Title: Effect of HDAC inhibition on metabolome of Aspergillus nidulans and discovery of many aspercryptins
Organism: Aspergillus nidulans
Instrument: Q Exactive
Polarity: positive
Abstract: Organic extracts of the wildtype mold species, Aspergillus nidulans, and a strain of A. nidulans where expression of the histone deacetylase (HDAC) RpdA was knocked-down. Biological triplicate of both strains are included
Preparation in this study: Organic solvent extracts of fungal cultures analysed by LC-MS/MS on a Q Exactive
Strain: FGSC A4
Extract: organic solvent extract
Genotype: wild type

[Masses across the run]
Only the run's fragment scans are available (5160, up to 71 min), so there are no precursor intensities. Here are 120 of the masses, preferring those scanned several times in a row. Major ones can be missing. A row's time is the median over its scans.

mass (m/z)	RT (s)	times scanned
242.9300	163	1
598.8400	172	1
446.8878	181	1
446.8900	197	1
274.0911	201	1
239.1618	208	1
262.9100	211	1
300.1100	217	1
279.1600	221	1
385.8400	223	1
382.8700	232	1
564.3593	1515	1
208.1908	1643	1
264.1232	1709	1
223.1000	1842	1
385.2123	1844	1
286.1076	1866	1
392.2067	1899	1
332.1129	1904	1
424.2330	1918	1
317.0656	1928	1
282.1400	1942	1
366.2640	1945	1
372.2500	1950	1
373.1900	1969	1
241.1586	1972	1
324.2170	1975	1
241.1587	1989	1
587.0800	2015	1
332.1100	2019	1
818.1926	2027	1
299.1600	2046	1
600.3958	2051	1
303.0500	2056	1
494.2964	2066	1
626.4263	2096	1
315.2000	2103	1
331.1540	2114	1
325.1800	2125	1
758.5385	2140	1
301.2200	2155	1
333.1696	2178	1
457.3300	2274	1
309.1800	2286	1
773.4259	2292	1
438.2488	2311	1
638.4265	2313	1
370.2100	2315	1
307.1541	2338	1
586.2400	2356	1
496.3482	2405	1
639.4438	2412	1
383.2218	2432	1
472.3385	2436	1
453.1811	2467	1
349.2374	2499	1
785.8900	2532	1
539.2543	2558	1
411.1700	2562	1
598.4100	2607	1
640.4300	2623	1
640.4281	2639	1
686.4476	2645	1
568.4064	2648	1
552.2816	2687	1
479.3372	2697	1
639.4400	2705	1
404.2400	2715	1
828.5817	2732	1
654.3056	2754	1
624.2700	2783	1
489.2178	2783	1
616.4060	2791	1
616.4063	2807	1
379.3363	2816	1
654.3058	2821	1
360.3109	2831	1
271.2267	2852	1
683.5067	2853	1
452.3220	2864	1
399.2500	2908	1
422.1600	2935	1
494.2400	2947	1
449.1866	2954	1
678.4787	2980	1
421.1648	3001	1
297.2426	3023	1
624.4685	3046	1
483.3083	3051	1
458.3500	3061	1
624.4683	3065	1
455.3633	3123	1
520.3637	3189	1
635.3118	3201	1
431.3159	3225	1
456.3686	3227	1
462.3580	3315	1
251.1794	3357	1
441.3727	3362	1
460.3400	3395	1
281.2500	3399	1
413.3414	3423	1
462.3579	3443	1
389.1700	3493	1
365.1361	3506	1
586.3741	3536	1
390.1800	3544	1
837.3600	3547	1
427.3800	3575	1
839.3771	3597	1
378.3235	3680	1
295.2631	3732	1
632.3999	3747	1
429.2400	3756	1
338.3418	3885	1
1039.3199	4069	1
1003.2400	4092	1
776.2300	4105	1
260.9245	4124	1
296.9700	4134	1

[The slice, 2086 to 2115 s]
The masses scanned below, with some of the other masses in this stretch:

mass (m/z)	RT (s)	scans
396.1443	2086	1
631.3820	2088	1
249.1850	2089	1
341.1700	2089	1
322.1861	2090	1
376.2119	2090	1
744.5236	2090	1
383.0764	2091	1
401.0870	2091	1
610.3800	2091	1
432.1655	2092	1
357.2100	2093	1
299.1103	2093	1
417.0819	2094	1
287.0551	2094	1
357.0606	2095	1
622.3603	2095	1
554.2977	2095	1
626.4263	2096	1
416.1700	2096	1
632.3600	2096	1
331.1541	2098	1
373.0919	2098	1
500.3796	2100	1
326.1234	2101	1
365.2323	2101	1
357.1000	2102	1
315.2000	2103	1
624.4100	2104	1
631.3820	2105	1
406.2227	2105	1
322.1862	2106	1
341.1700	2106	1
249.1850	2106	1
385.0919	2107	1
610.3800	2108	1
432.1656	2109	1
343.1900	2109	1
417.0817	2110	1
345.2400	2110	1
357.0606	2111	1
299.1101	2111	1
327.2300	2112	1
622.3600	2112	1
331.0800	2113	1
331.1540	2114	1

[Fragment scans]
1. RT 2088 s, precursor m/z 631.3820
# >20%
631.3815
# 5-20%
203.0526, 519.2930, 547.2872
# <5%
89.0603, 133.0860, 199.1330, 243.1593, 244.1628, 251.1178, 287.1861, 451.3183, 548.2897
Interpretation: Likely formula C34H56O9 ([M+Na]+, ion C34H56NaO9+). Class: Steroids and steroid derivatives.
Peak assignments:
199.1330 = C11H19O3+
203.0526 = C6H12NaO6+
243.1593 = C13H23O4+
287.1861 = C15H27O5+
451.3183 = C28H44NaO3+
519.2930 = C27H44NaO8+
547.2872 = C28H44NaO9+
631.3815 = C34H56NaO9+ precursor

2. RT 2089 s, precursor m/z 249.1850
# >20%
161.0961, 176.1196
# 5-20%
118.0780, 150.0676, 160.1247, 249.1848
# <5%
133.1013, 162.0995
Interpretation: The ion is C16H25O2+.
Peak assignments:
118.0780 = C9H10+•
133.1013 = C10H13+
150.0676 = C9H10O2+•
160.1247 = C12H16+•
161.0961 = C11H13O+
176.1196 = C12H16O+•
249.1848 = C16H25O2+ precursor

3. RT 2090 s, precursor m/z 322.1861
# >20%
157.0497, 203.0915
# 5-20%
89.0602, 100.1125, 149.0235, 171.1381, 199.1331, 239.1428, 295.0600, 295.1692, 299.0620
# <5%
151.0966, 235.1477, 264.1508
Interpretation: Likely formula C14H24O7 ([M+NH4]+, ion C14H28NO7+).
Peak assignments:
89.0602 = C4H9O2+
149.0235 = C8H5O3+
151.0966 = C6H15O4+
157.0497 = C7H9O4+
171.1381 = C10H19O2+
199.1331 = C11H19O3+
203.0915 = C9H15O5+

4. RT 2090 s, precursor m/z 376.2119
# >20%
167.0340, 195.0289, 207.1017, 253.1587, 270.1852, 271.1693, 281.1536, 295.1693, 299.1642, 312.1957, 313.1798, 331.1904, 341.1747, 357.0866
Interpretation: The ion is C21H30NO5+.
Peak assignments:
167.0340 = C8H7O4+
195.0289 = C9H7O5+
207.1017 = C12H15O3+
253.1587 = C18H21O+
270.1852 = C18H24NO+
271.1693 = C18H23O2+
281.1536 = C19H21O2+
295.1693 = C20H23O2+
299.1642 = C19H23O3+
312.1957 = C20H26NO2+
313.1798 = C20H25O3+
331.1904 = C20H27O4+
341.1747 = C21H25O4+

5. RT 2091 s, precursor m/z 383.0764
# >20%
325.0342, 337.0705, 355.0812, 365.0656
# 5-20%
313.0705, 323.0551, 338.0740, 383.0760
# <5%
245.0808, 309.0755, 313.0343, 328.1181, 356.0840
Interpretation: Likely formula C20H14O8 ([M+H]+, ion C20H15O8+).
Peak assignments:
313.0343 = C16H9O7+
313.0705 = C17H13O6+
323.0551 = C18H11O6+
325.0342 = C17H9O7+
337.0705 = C19H13O6+
355.0812 = C19H15O7+
365.0656 = C20H13O7+
383.0760 = C20H15O8+ precursor

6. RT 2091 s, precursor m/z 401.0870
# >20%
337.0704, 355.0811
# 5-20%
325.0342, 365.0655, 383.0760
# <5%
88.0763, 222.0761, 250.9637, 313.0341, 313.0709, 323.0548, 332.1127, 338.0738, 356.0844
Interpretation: Likely formula C20H16O9 ([M+H]+, ion C20H17O9+). Class: Anthracenes.
Peak assignments:
313.0709 = C17H13O6+
325.0342 = C17H9O7+
337.0704 = C19H13O6+
355.0811 = C19H15O7+
365.0655 = C20H13O7+
383.0760 = C20H15O8+
Structure candidates for C20H16O9 [M+H]+, most likely first:
Paeciloquinone B, CC(=O)CCC(C(=O)O)c1c(O)cc2c(c1O)C(=O)c1c(O)cc(O)cc1C2=O, p=40%
something else, p=60%

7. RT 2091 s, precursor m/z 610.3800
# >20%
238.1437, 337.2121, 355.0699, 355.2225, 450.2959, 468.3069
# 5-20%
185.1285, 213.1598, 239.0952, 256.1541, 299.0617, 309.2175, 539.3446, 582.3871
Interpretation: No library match. Formula: undetermined.

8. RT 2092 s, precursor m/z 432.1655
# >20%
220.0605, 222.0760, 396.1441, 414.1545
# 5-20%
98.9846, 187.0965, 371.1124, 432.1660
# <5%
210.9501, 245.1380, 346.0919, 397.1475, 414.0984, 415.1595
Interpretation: Likely formula C22H25NO8 ([M+H]+, ion C22H26NO8+).
Peak assignments:
187.0965 = C9H15O4+
220.0605 = C11H10NO4+
222.0760 = C11H12NO4+
371.1124 = C20H19O7+
396.1441 = C22H22NO6+
414.1545 = C22H24NO7+
432.1660 = C22H26NO8+ precursor

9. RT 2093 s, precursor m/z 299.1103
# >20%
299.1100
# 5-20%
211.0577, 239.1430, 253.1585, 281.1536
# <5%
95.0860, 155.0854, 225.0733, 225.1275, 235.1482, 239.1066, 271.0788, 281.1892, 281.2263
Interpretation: Reads as calcium adduct ion (CaC12H23N2O2S+).

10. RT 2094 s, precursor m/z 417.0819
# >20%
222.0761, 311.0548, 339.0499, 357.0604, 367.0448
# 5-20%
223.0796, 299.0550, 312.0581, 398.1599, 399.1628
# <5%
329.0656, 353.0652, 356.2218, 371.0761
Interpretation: Likely formula C20H16O10 ([M+H]+, ion C20H17O10+).
Peak assignments:
299.0550 = C16H11O6+
311.0548 = C17H11O6+
329.0656 = C17H13O7+
339.0499 = C18H11O7+
357.0604 = C18H13O8+
367.0448 = C19H11O8+

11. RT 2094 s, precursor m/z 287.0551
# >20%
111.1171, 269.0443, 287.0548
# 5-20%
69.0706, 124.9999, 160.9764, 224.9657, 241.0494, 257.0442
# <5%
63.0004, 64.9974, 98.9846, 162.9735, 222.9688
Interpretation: The ion is C15H11O6+.

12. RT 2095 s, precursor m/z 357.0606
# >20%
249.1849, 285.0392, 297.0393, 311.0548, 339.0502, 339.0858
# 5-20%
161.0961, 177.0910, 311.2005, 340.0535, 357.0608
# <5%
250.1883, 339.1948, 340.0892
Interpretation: Likely formula C18H12O8 ([M+H]+, ion C18H13O8+).
Peak assignments:
285.0392 = C15H9O6+
297.0393 = C16H9O6+
311.0548 = C17H11O6+
339.0502 = C18H11O7+
357.0608 = C18H13O8+ precursor

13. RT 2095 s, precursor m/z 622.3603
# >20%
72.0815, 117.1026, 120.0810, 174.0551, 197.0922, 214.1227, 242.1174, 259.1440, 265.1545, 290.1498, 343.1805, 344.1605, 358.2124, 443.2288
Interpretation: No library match. Formula: undetermined. Fragments with one fitting formula: 120.0810 C8H10N+, 117.1026 C5H13N2O+, 72.0815 C4H10N+. Often a marker: 120.0810 (phenylalanine immonium); isomers are possible.

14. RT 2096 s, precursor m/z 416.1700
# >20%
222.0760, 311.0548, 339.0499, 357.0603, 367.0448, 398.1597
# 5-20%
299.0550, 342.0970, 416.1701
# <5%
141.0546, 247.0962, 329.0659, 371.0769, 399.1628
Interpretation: Likely formula C22H25NO7 ([M+H]+, ion C22H26NO7+). Some main peaks are unassigned, so the spectrum may be mixed.

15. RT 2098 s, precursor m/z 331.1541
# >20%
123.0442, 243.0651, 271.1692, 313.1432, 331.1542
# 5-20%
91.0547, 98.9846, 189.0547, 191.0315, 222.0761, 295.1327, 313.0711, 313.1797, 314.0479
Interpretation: The ion is C19H23O5+.
Peak assignments:
91.0547 = C7H7+
123.0442 = C7H7O2+
189.0547 = C11H9O3+
243.0651 = C14H11O4+
295.1327 = C19H19O3+
313.1432 = C19H21O4+
331.1542 = C19H23O5+ precursor

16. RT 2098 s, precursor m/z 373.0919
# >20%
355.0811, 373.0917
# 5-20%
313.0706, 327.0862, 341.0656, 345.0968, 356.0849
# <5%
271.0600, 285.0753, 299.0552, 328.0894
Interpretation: Likely formula C19H16O8 ([M+H]+, ion C19H17O8+).
Peak assignments:
313.0706 = C17H13O6+
327.0862 = C18H15O6+
341.0656 = C18H13O7+
345.0968 = C18H17O7+
355.0811 = C19H15O7+
373.0917 = C19H17O8+ precursor

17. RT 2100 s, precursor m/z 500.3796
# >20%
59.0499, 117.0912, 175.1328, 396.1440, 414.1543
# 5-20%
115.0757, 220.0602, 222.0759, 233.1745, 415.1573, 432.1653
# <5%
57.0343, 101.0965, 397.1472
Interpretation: Tentatively PPG (8), CC(O)COC(C)COC(C)COC(C)COC(C)COC(C)COC(C)COC(C)CO (C24H50O9, [M+NH4]+). Class: Organooxygen compounds.
Peak assignments:
57.0343 = C3H5O+
59.0499 = C3H7O+
115.0757 = C6H11O2+
117.0912 = C6H13O2+
175.1328 = C9H19O3+
233.1745 = C12H25O4+
Structure candidates for C24H50O9 [M+NH4]+, most likely first:
PPG (8), CC(O)COC(C)COC(C)COC(C)COC(C)COC(C)COC(C)COC(C)CO, p=68%
CC(O)COC(C)COC(C)COC(C)COCC(C)OCC(C)OCC(C)OCC(C)O, p=6%
something else, p=26%

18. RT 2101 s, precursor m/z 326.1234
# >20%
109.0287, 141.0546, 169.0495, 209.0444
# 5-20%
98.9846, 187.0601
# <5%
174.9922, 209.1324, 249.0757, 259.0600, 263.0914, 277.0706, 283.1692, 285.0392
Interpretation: Likely formula C15H16O7 ([M+NH4]+, ion C15H20NO7+).
Peak assignments:
109.0287 = C6H5O2+
141.0546 = C7H9O3+
169.0495 = C8H9O4+
187.0601 = C8H11O5+
209.0444 = C10H9O5+
259.0600 = C14H11O5+

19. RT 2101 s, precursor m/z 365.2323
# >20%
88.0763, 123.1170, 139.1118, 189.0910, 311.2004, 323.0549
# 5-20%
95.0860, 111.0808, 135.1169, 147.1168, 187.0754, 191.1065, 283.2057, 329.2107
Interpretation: Likely formula C21H32O5 ([M+H]+, ion C21H33O5+).
Peak assignments:
95.0860 = C7H11+
111.0808 = C7H11O+
123.1170 = C9H15+
135.1169 = C10H15+
139.1118 = C9H15O+
147.1168 = C11H15+
187.0754 = C12H11O2+
189.0910 = C12H13O2+
191.1065 = C12H15O2+
283.2057 = C20H27O+
311.2004 = C21H27O2+
329.2107 = C21H29O3+

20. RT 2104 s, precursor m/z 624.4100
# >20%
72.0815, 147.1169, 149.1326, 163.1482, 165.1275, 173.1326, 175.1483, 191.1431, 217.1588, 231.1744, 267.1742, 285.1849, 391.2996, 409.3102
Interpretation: Best ion formula, uncertain: C34H58NO9+.
Peak assignments:
147.1169 = C11H15+
149.1326 = C11H17+
163.1482 = C12H19+
165.1275 = C11H17O+
173.1326 = C13H17+
175.1483 = C13H19+
191.1431 = C13H19O+
217.1588 = C15H21O+
231.1744 = C16H23O+
267.1742 = C19H23O+
285.1849 = C19H25O2+

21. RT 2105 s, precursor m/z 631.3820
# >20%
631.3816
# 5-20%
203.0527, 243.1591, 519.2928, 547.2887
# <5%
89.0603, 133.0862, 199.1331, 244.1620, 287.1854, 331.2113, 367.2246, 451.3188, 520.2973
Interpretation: Likely formula C34H56O9 ([M+Na]+, ion C34H56NaO9+). Class: Steroids and steroid derivatives.
Peak assignments:
199.1331 = C11H19O3+
203.0527 = C6H12NaO6+
243.1591 = C13H23O4+
287.1854 = C15H27O5+
367.2246 = C22H32NaO3+
451.3188 = C28H44NaO3+
519.2928 = C27H44NaO8+
547.2887 = C28H44NaO9+
631.3816 = C34H56NaO9+ precursor

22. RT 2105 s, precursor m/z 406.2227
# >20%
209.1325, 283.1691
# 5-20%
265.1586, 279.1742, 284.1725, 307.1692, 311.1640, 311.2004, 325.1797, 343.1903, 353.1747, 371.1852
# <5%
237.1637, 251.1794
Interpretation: Likely formula C22H28O6 ([M+NH4]+, ion C22H32NO6+).
Peak assignments:
209.1325 = C16H17+
237.1637 = C18H21+
251.1794 = C19H23+
265.1586 = C19H21O+
279.1742 = C20H23O+
283.1691 = C19H23O2+
307.1692 = C21H23O2+
311.1640 = C20H23O3+
311.2004 = C21H27O2+
325.1797 = C21H25O3+
343.1903 = C21H27O4+
353.1747 = C22H25O4+
371.1852 = C22H27O5+

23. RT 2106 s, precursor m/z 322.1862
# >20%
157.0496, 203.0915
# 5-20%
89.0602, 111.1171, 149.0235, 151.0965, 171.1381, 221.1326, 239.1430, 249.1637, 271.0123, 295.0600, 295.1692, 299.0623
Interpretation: Likely formula C14H24O7 ([M+NH4]+, ion C14H28NO7+).
Peak assignments:
89.0602 = C4H9O2+
111.1171 = C8H15+
149.0235 = C8H5O3+
151.0965 = C6H15O4+
157.0496 = C7H9O4+
171.1381 = C10H19O2+
203.0915 = C9H15O5+

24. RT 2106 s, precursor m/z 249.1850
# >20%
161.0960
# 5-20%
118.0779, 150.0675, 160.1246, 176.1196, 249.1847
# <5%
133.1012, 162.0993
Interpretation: The ion is C16H25O2+.
Peak assignments:
118.0779 = C9H10+•
150.0675 = C9H10O2+•
160.1246 = C12H16+•
161.0960 = C11H13O+
176.1196 = C12H16O+•
249.1847 = C16H25O2+ precursor

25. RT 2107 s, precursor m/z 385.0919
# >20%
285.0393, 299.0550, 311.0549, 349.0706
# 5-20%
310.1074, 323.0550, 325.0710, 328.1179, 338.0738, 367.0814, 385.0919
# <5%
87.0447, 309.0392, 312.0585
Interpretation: The ion is C20H17O8+. Class: Anthracenes.
Peak assignments:
285.0393 = C15H9O6+
299.0550 = C16H11O6+
309.0392 = C17H9O6+
311.0549 = C17H11O6+
323.0550 = C18H11O6+
325.0710 = C18H13O6+
349.0706 = C20H13O6+
367.0814 = C20H15O7+
385.0919 = C20H17O8+ precursor

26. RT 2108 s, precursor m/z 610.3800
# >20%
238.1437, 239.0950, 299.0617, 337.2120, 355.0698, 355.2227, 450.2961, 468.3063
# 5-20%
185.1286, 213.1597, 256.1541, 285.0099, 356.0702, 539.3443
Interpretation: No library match. Formula: undetermined.

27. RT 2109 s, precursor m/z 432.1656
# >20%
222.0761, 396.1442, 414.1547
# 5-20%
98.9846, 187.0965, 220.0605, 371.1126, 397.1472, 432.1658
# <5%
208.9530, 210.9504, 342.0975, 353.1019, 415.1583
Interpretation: Likely formula C22H25NO8 ([M+H]+, ion C22H26NO8+).
Peak assignments:
187.0965 = C9H15O4+
220.0605 = C11H10NO4+
222.0761 = C11H12NO4+
371.1126 = C20H19O7+
396.1442 = C22H22NO6+
414.1547 = C22H24NO7+
432.1658 = C22H26NO8+ precursor

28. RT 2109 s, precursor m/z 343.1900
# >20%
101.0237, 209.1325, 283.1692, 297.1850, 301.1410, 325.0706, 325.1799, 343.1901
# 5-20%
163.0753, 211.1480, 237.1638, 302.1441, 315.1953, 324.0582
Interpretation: Best ion formula, uncertain: C21H27O4+. Another ion of the same compound would help confirm this.
Peak assignments:
101.0237 = C4H5O3+
163.0753 = C10H11O2+
209.1325 = C16H17+
211.1480 = C16H19+
237.1638 = C18H21+
283.1692 = C19H23O2+
297.1850 = C20H25O2+
315.1953 = C20H27O3+
325.1799 = C21H25O3+
343.1901 = C21H27O4+ precursor

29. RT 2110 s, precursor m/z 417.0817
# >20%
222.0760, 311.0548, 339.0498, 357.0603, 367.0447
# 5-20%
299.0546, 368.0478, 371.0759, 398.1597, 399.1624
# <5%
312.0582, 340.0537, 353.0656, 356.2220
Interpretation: Likely formula C20H16O10 ([M+H]+, ion C20H17O10+).
Peak assignments:
311.0548 = C17H11O6+
339.0498 = C18H11O7+
353.0656 = C19H13O7+
357.0603 = C18H13O8+
367.0447 = C19H11O8+
371.0759 = C19H15O8+

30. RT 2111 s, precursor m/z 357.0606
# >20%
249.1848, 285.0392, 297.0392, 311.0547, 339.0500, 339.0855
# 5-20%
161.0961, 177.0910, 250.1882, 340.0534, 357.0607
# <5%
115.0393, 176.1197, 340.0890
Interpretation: Likely formula C18H12O8 ([M+H]+, ion C18H13O8+).
Peak assignments:
285.0392 = C15H9O6+
297.0392 = C16H9O6+
311.0547 = C17H11O6+
339.0500 = C18H11O7+
357.0607 = C18H13O8+ precursor

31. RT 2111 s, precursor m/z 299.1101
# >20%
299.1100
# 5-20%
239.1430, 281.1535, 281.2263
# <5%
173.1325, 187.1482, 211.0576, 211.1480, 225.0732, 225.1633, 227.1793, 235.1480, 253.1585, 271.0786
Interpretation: Best ion formula, uncertain: C12H20NaO7+. Another ion of the same compound would help confirm this.

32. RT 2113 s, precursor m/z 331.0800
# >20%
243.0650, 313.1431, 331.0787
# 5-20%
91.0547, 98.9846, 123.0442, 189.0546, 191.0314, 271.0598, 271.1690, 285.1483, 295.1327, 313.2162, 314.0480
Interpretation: Best ion formula, uncertain: C15H16NaO7+. A better scan would help confirm this.

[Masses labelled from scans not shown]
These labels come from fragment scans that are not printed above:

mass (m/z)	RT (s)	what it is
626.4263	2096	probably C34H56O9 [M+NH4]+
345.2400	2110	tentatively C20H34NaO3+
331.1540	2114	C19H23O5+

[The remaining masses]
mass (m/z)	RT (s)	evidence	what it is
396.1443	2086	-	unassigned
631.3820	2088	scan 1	probably C34H56O9 [M+Na]+
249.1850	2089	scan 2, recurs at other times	C16H25O2+ (perhaps background, or a peak's tail)
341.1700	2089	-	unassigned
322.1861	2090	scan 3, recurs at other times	probably C14H24O7 [M+NH4]+ (perhaps background, or a peak's tail)
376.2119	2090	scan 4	C21H30NO5+
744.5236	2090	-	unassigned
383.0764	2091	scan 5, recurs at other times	probably C20H14O8 [M+H]+ (perhaps background, or a peak's tail)
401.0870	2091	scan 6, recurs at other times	probably C20H16O9 [M+H]+ (perhaps background, or a peak's tail)
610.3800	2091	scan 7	unassigned
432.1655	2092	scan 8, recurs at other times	probably C22H25NO8 [M+H]+ (perhaps background, or a peak's tail)
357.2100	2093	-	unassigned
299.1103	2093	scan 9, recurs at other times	probably a calcium adduct ion (perhaps background, or a peak's tail)
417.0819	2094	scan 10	probably C20H16O10 [M+H]+
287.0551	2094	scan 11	probably C15H11O6+
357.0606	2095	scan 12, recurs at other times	probably C18H12O8 [M+H]+ (perhaps background, or a peak's tail)
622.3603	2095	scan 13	unassigned
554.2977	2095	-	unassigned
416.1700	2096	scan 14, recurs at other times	probably C22H25NO7 [M+H]+ (the spectrum may be mixed) (perhaps background, or a peak's tail)
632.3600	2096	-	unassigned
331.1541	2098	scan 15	C19H23O5+
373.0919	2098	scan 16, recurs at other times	probably C19H16O8 [M+H]+ (perhaps background, or a peak's tail)
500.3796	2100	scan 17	tentatively PPG (8), C24H50O9 [M+NH4]+, usually a lab contaminant
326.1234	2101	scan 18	probably C15H16O7 [M+NH4]+
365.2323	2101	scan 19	probably C21H32O5 [M+H]+
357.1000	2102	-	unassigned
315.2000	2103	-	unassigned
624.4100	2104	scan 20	tentatively C34H58NO9+
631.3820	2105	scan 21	probably C34H56O9 [M+Na]+
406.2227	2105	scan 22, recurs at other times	probably C22H28O6 [M+NH4]+ (perhaps background, or a peak's tail)
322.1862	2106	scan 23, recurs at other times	probably C14H24O7 [M+NH4]+ (perhaps background, or a peak's tail)
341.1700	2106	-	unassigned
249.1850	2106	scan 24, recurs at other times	C16H25O2+ (perhaps background, or a peak's tail)
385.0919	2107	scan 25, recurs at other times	C20H17O8+ (perhaps background, or a peak's tail)
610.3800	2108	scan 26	unassigned
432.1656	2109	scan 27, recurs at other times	probably C22H25NO8 [M+H]+ (perhaps background, or a peak's tail)
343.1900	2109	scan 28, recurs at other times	tentatively C21H27O4+ (perhaps background, or a peak's tail)
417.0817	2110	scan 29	probably C20H16O10 [M+H]+
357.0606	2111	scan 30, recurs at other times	probably C18H12O8 [M+H]+ (perhaps background, or a peak's tail)
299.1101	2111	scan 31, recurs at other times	tentatively C12H20NaO7+ (perhaps background, or a peak's tail)
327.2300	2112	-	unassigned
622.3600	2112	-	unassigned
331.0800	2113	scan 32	tentatively C15H16NaO7+